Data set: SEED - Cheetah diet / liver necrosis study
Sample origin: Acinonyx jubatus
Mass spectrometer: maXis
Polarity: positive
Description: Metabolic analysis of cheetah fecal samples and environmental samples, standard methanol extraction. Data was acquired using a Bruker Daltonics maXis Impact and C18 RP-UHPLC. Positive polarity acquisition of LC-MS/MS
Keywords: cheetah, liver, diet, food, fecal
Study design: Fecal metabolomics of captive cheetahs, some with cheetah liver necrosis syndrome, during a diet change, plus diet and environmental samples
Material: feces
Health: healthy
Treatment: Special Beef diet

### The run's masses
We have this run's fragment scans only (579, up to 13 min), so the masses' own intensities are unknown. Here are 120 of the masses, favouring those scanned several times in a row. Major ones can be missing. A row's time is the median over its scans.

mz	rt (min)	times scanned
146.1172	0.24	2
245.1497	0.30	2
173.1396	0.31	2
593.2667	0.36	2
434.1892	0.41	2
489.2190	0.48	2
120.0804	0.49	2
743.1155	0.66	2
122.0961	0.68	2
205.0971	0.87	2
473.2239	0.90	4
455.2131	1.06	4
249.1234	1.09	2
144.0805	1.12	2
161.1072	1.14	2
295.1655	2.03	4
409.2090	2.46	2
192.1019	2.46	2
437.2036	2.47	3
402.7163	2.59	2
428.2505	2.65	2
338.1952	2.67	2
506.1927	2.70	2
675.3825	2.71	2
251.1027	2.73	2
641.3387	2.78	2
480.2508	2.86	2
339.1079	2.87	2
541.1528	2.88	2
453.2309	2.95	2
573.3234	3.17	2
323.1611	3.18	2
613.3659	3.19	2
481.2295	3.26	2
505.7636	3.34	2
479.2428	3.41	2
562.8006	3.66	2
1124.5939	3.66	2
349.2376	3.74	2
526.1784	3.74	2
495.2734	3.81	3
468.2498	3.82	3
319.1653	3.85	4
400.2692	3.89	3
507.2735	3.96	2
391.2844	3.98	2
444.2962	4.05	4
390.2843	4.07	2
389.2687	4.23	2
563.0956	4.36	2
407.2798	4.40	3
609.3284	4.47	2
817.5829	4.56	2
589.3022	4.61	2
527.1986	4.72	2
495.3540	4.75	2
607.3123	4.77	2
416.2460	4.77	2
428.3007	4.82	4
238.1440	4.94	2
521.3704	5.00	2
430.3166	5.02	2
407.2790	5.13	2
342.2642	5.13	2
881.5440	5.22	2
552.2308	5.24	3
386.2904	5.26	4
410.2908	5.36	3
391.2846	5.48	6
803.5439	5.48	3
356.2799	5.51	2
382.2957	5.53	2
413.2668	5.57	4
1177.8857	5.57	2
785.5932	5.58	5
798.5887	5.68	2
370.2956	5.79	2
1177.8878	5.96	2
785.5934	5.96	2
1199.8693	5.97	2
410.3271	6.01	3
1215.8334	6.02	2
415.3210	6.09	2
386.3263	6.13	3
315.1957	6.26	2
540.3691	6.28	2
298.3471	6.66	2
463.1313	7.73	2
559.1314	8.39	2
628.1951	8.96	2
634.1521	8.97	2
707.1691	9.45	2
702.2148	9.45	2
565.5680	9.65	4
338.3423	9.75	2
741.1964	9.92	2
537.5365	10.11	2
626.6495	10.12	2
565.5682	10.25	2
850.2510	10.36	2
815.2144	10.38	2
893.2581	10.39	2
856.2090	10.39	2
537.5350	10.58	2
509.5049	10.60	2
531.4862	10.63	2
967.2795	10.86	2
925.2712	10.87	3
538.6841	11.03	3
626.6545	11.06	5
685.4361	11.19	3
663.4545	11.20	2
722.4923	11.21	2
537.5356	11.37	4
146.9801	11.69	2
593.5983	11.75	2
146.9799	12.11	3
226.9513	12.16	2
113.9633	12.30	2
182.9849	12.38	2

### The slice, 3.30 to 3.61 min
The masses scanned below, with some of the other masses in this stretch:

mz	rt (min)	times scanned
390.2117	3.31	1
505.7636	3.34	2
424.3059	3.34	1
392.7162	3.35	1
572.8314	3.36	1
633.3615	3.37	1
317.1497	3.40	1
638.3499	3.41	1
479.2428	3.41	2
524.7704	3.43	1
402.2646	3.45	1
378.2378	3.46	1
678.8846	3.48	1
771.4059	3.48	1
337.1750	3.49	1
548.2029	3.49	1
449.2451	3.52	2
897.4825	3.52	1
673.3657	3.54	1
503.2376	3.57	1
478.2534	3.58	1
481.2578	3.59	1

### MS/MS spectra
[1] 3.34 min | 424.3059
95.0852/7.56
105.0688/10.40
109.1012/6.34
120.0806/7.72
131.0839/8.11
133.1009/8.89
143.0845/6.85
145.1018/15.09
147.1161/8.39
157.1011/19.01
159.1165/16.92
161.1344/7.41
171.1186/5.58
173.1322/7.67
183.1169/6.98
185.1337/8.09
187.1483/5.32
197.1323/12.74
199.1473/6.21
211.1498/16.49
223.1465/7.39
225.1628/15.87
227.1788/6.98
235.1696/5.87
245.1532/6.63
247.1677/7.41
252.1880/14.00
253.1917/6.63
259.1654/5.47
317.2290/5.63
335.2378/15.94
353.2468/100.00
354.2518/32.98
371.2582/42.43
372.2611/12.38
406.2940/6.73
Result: Ion C24H42NO5+, likely [M+NH4]+ of C24H38O5; structure open. Estimated probability 0.75.

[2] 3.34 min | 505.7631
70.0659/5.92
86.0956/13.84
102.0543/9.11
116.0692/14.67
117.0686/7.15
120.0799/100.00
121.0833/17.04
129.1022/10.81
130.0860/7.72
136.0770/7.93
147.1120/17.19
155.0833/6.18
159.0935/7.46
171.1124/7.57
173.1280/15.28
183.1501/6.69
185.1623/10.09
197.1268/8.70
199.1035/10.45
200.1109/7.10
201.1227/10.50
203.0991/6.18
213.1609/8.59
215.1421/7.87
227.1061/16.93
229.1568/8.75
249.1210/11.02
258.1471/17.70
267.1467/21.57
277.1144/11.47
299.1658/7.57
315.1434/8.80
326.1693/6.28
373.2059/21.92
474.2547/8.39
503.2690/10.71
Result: Fragments with one fitting formula: 173.1280 C8H17N2O2+, 147.1120 C6H15N2O2+, 129.1022 C6H13N2O+, 102.0543 C4H8NO2+, 86.0956 C5H12N+. No formula scored well. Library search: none.

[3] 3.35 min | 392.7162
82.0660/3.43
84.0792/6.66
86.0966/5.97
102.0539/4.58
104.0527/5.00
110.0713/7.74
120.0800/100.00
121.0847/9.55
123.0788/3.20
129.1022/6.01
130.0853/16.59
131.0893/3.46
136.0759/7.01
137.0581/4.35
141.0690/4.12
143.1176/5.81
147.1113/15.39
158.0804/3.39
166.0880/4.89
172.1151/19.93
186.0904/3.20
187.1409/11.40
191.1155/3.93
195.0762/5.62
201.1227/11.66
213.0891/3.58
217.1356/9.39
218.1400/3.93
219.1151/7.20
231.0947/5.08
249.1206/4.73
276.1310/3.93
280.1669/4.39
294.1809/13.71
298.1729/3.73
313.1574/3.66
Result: Fragments with one fitting formula: 136.0759 C8H10NO+, 129.1022 C6H13N2O+, 120.0800 C8H10N+, 110.0713 C5H8N3+, 86.0966 C5H12N+. No formula scored well. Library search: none.

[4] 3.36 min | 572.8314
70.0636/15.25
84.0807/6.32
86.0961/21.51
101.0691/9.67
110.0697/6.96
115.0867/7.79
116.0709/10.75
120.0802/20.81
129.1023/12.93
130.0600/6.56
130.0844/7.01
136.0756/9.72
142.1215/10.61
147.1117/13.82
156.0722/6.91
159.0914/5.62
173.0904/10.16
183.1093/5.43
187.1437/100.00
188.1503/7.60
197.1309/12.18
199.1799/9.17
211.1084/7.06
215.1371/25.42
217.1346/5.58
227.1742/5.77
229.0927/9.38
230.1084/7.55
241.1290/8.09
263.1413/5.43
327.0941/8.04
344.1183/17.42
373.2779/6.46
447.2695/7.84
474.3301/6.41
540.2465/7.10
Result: Fragments with one fitting formula: 136.0756 C8H10NO+, 129.1023 C6H13N2O+, 120.0802 C8H10N+, 116.0709 C5H10NO2+, 86.0961 C5H12N+. No formula scored well. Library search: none.

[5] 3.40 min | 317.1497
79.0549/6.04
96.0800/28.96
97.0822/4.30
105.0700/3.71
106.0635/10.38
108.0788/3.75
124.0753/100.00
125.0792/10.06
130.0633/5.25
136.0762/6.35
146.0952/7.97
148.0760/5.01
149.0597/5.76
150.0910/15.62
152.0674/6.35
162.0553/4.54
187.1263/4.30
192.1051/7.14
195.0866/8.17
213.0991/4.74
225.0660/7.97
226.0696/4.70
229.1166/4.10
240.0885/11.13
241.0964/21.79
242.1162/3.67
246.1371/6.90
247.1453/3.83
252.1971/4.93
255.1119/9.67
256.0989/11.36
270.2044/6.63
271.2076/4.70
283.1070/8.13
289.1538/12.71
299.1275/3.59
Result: Precursor loses CO to 289.1538. Ion C17H21N2O4+, likely [M+H]+ of C17H20N2O4; structure open. Estimated probability 0.87. Likely class: Carboxylic acids and derivatives. A better scan would help confirm this.

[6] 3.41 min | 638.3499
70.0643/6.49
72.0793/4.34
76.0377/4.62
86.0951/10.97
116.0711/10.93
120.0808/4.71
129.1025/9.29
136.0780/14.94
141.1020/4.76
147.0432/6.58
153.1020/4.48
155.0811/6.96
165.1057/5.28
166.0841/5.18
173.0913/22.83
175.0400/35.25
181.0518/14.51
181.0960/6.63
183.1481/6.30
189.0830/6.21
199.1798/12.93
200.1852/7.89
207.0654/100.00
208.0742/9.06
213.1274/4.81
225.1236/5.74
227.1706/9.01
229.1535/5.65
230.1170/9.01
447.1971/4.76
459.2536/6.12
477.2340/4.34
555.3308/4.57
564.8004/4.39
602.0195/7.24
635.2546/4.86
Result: Fragments with one fitting formula: 173.0913 C7H13N2O3+, 155.0811 C7H11N2O2+, 129.1025 C6H13N2O+. No formula scored well. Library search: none.

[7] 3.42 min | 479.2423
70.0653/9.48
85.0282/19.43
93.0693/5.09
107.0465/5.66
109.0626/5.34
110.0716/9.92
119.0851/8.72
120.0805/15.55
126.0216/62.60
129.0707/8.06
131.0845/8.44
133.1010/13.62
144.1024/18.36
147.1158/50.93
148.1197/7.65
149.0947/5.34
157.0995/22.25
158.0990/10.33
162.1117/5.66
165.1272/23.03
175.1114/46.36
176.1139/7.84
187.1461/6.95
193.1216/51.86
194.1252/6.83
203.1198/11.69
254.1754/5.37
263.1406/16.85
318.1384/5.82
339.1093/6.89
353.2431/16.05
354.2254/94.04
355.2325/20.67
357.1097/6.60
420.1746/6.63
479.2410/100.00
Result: Fragments with one fitting formula: 165.1272 C11H17O+, 133.1010 C10H13+, 120.0805 C8H10N+, 85.0282 C4H5O2+, 70.0653 C4H8N+. No formula scored well. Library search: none.

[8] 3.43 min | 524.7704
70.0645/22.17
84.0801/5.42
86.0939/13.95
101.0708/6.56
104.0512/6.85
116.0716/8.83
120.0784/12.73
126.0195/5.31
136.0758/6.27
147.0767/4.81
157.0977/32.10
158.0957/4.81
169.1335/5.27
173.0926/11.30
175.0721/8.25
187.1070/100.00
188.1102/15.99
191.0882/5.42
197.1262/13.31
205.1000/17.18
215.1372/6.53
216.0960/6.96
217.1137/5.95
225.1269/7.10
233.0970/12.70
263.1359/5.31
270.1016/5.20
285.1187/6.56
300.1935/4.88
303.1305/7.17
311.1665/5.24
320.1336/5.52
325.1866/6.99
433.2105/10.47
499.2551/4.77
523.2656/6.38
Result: Fragments with one fitting formula: 169.1335 C9H17N2O+, 136.0758 C8H10NO+, 101.0708 C4H9N2O+, 84.0801 C5H10N+, 70.0645 C4H8N+. No formula scored well. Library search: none.

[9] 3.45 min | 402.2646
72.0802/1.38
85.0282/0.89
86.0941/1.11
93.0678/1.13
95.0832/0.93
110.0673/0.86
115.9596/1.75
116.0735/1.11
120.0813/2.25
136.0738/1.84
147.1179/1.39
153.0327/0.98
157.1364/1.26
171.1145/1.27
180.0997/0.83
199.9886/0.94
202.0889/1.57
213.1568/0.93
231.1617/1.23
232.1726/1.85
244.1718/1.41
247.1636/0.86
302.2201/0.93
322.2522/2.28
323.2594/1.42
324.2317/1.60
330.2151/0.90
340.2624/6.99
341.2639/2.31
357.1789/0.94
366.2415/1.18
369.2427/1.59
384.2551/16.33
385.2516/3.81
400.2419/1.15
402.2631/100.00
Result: Ion formula probably C24H36NO4+. A better scan would help confirm this.

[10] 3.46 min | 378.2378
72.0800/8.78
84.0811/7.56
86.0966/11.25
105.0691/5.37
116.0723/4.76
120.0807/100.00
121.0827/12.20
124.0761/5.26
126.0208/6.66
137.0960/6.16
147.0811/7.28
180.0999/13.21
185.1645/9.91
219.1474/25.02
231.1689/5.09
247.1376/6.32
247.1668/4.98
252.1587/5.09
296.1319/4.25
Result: Ion C20H32N3O4+, likely [M+H]+ of C20H31N3O4; structure open. Estimated probability 0.96.
Structure candidates for C20H31N3O4 [M+H]+, most likely first: Phe-Val-Ile, CCC(C)C(NC(=O)C(NC(=O)C(N)Cc1ccccc1)C(C)C)C(=O)O 0.08; Phe-Val-Leu, CC(C)CC(NC(=O)C(NC(=O)C(N)Cc1ccccc1)C(C)C)C(=O)O 0.05; Phe-Ile-Val, CCC(C)C(NC(=O)C(N)Cc1ccccc1)C(=O)NC(C(=O)O)C(C)C 0.03; not listed 0.84

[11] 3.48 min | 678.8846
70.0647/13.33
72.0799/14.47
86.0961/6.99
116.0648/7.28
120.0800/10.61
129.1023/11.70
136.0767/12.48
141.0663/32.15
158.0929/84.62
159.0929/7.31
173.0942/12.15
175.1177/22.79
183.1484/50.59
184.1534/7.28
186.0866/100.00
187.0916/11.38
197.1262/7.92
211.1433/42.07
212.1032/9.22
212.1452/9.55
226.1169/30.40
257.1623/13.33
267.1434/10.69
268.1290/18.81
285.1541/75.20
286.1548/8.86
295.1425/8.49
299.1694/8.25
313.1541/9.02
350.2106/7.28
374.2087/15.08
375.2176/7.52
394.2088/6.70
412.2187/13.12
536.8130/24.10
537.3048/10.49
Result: Fragments with one fitting formula: 129.1023 C6H13N2O+, 120.0800 C8H10N+, 86.0961 C5H12N+, 70.0647 C4H8N+. No formula scored well. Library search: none.

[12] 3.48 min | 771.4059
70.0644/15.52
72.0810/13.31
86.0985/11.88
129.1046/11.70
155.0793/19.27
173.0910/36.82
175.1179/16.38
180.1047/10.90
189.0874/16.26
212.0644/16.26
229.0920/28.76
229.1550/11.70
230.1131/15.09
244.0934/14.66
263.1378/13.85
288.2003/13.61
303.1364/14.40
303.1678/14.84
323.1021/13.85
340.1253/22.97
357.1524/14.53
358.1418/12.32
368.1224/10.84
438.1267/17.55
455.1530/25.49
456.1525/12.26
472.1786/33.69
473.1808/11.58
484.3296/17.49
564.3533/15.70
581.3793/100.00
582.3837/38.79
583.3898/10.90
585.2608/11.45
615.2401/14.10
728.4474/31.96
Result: Fragments with one fitting formula: 173.0910 C7H13N2O3+, 72.0810 C4H10N+, 70.0644 C4H8N+. No formula scored well. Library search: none.

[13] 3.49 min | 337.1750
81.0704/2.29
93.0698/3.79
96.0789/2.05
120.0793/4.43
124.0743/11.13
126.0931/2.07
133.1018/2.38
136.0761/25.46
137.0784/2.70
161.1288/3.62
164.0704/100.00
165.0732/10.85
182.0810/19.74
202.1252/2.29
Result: Ion formula probably C17H25N2O5+. Estimated probability 0.54.

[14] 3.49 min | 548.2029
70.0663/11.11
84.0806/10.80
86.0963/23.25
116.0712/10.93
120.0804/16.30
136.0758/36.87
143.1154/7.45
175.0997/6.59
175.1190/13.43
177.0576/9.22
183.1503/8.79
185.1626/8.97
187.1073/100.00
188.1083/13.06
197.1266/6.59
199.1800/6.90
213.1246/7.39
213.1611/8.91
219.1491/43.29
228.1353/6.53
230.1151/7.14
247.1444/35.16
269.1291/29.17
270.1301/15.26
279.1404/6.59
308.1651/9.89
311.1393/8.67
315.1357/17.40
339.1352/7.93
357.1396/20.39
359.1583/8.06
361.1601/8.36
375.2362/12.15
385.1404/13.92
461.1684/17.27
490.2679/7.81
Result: Fragments with one fitting formula: 136.0758 C8H10NO+, 120.0804 C8H10N+, 86.0963 C5H12N+, 84.0806 C5H10N+. No formula scored well. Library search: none.

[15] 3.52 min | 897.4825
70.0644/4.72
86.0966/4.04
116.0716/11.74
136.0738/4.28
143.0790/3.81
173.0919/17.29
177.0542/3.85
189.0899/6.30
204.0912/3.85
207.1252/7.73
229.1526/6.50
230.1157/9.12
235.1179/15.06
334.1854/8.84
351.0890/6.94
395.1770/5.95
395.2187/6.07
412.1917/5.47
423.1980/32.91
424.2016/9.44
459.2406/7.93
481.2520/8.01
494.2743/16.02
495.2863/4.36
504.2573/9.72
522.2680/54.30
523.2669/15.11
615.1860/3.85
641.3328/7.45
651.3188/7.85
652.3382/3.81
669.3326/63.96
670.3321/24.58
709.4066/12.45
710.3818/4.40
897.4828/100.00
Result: Fragments with one fitting formula: 173.0919 C7H13N2O3+, 86.0966 C5H12N+, 70.0644 C4H8N+. No formula scored well. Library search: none.

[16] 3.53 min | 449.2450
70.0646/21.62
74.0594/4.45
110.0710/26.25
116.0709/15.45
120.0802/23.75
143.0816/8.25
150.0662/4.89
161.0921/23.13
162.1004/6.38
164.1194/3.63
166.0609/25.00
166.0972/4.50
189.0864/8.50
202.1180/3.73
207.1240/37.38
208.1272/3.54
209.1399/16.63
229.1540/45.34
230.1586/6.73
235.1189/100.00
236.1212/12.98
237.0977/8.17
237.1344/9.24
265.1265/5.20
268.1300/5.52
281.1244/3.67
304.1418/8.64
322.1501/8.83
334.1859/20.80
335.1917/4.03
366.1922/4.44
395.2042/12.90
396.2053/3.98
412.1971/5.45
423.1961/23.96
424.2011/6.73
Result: Probably not a sample metabolite as such: magnesium adduct ion, MgC17H37N4O8+. Estimated probability 0.81.

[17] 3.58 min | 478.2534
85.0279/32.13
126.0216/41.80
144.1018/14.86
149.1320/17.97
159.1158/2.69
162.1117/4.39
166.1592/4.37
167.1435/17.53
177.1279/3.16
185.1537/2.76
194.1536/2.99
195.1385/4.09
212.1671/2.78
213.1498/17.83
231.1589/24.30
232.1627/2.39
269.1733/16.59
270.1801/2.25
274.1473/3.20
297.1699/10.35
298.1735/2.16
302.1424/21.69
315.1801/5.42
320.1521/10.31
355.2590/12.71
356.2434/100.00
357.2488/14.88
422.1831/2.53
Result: Ion formula probably C22H37N3NaO7+. Another ion of the same compound would help confirm this. Estimated probability 0.54.

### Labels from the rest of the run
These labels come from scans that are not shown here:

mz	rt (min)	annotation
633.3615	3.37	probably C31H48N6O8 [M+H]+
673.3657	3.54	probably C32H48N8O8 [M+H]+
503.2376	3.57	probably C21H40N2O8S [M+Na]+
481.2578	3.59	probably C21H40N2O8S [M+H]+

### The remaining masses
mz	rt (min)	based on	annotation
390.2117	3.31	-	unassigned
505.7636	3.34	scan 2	unassigned
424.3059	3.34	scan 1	probably C24H38O5 [M+NH4]+
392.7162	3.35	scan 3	unassigned
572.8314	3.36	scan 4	unassigned
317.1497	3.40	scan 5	probably C17H20N2O4 [M+H]+
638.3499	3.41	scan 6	unassigned
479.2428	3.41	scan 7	unassigned
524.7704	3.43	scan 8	unassigned
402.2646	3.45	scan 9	tentatively C24H36NO4+
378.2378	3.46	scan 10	probably C20H31N3O4 [M+H]+
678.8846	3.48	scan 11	unassigned
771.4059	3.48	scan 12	unassigned
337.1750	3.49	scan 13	tentatively C17H25N2O5+
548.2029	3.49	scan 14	unassigned
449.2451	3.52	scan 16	probably a magnesium adduct ion
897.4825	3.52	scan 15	unassigned
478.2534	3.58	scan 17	tentatively C22H37N3NaO7+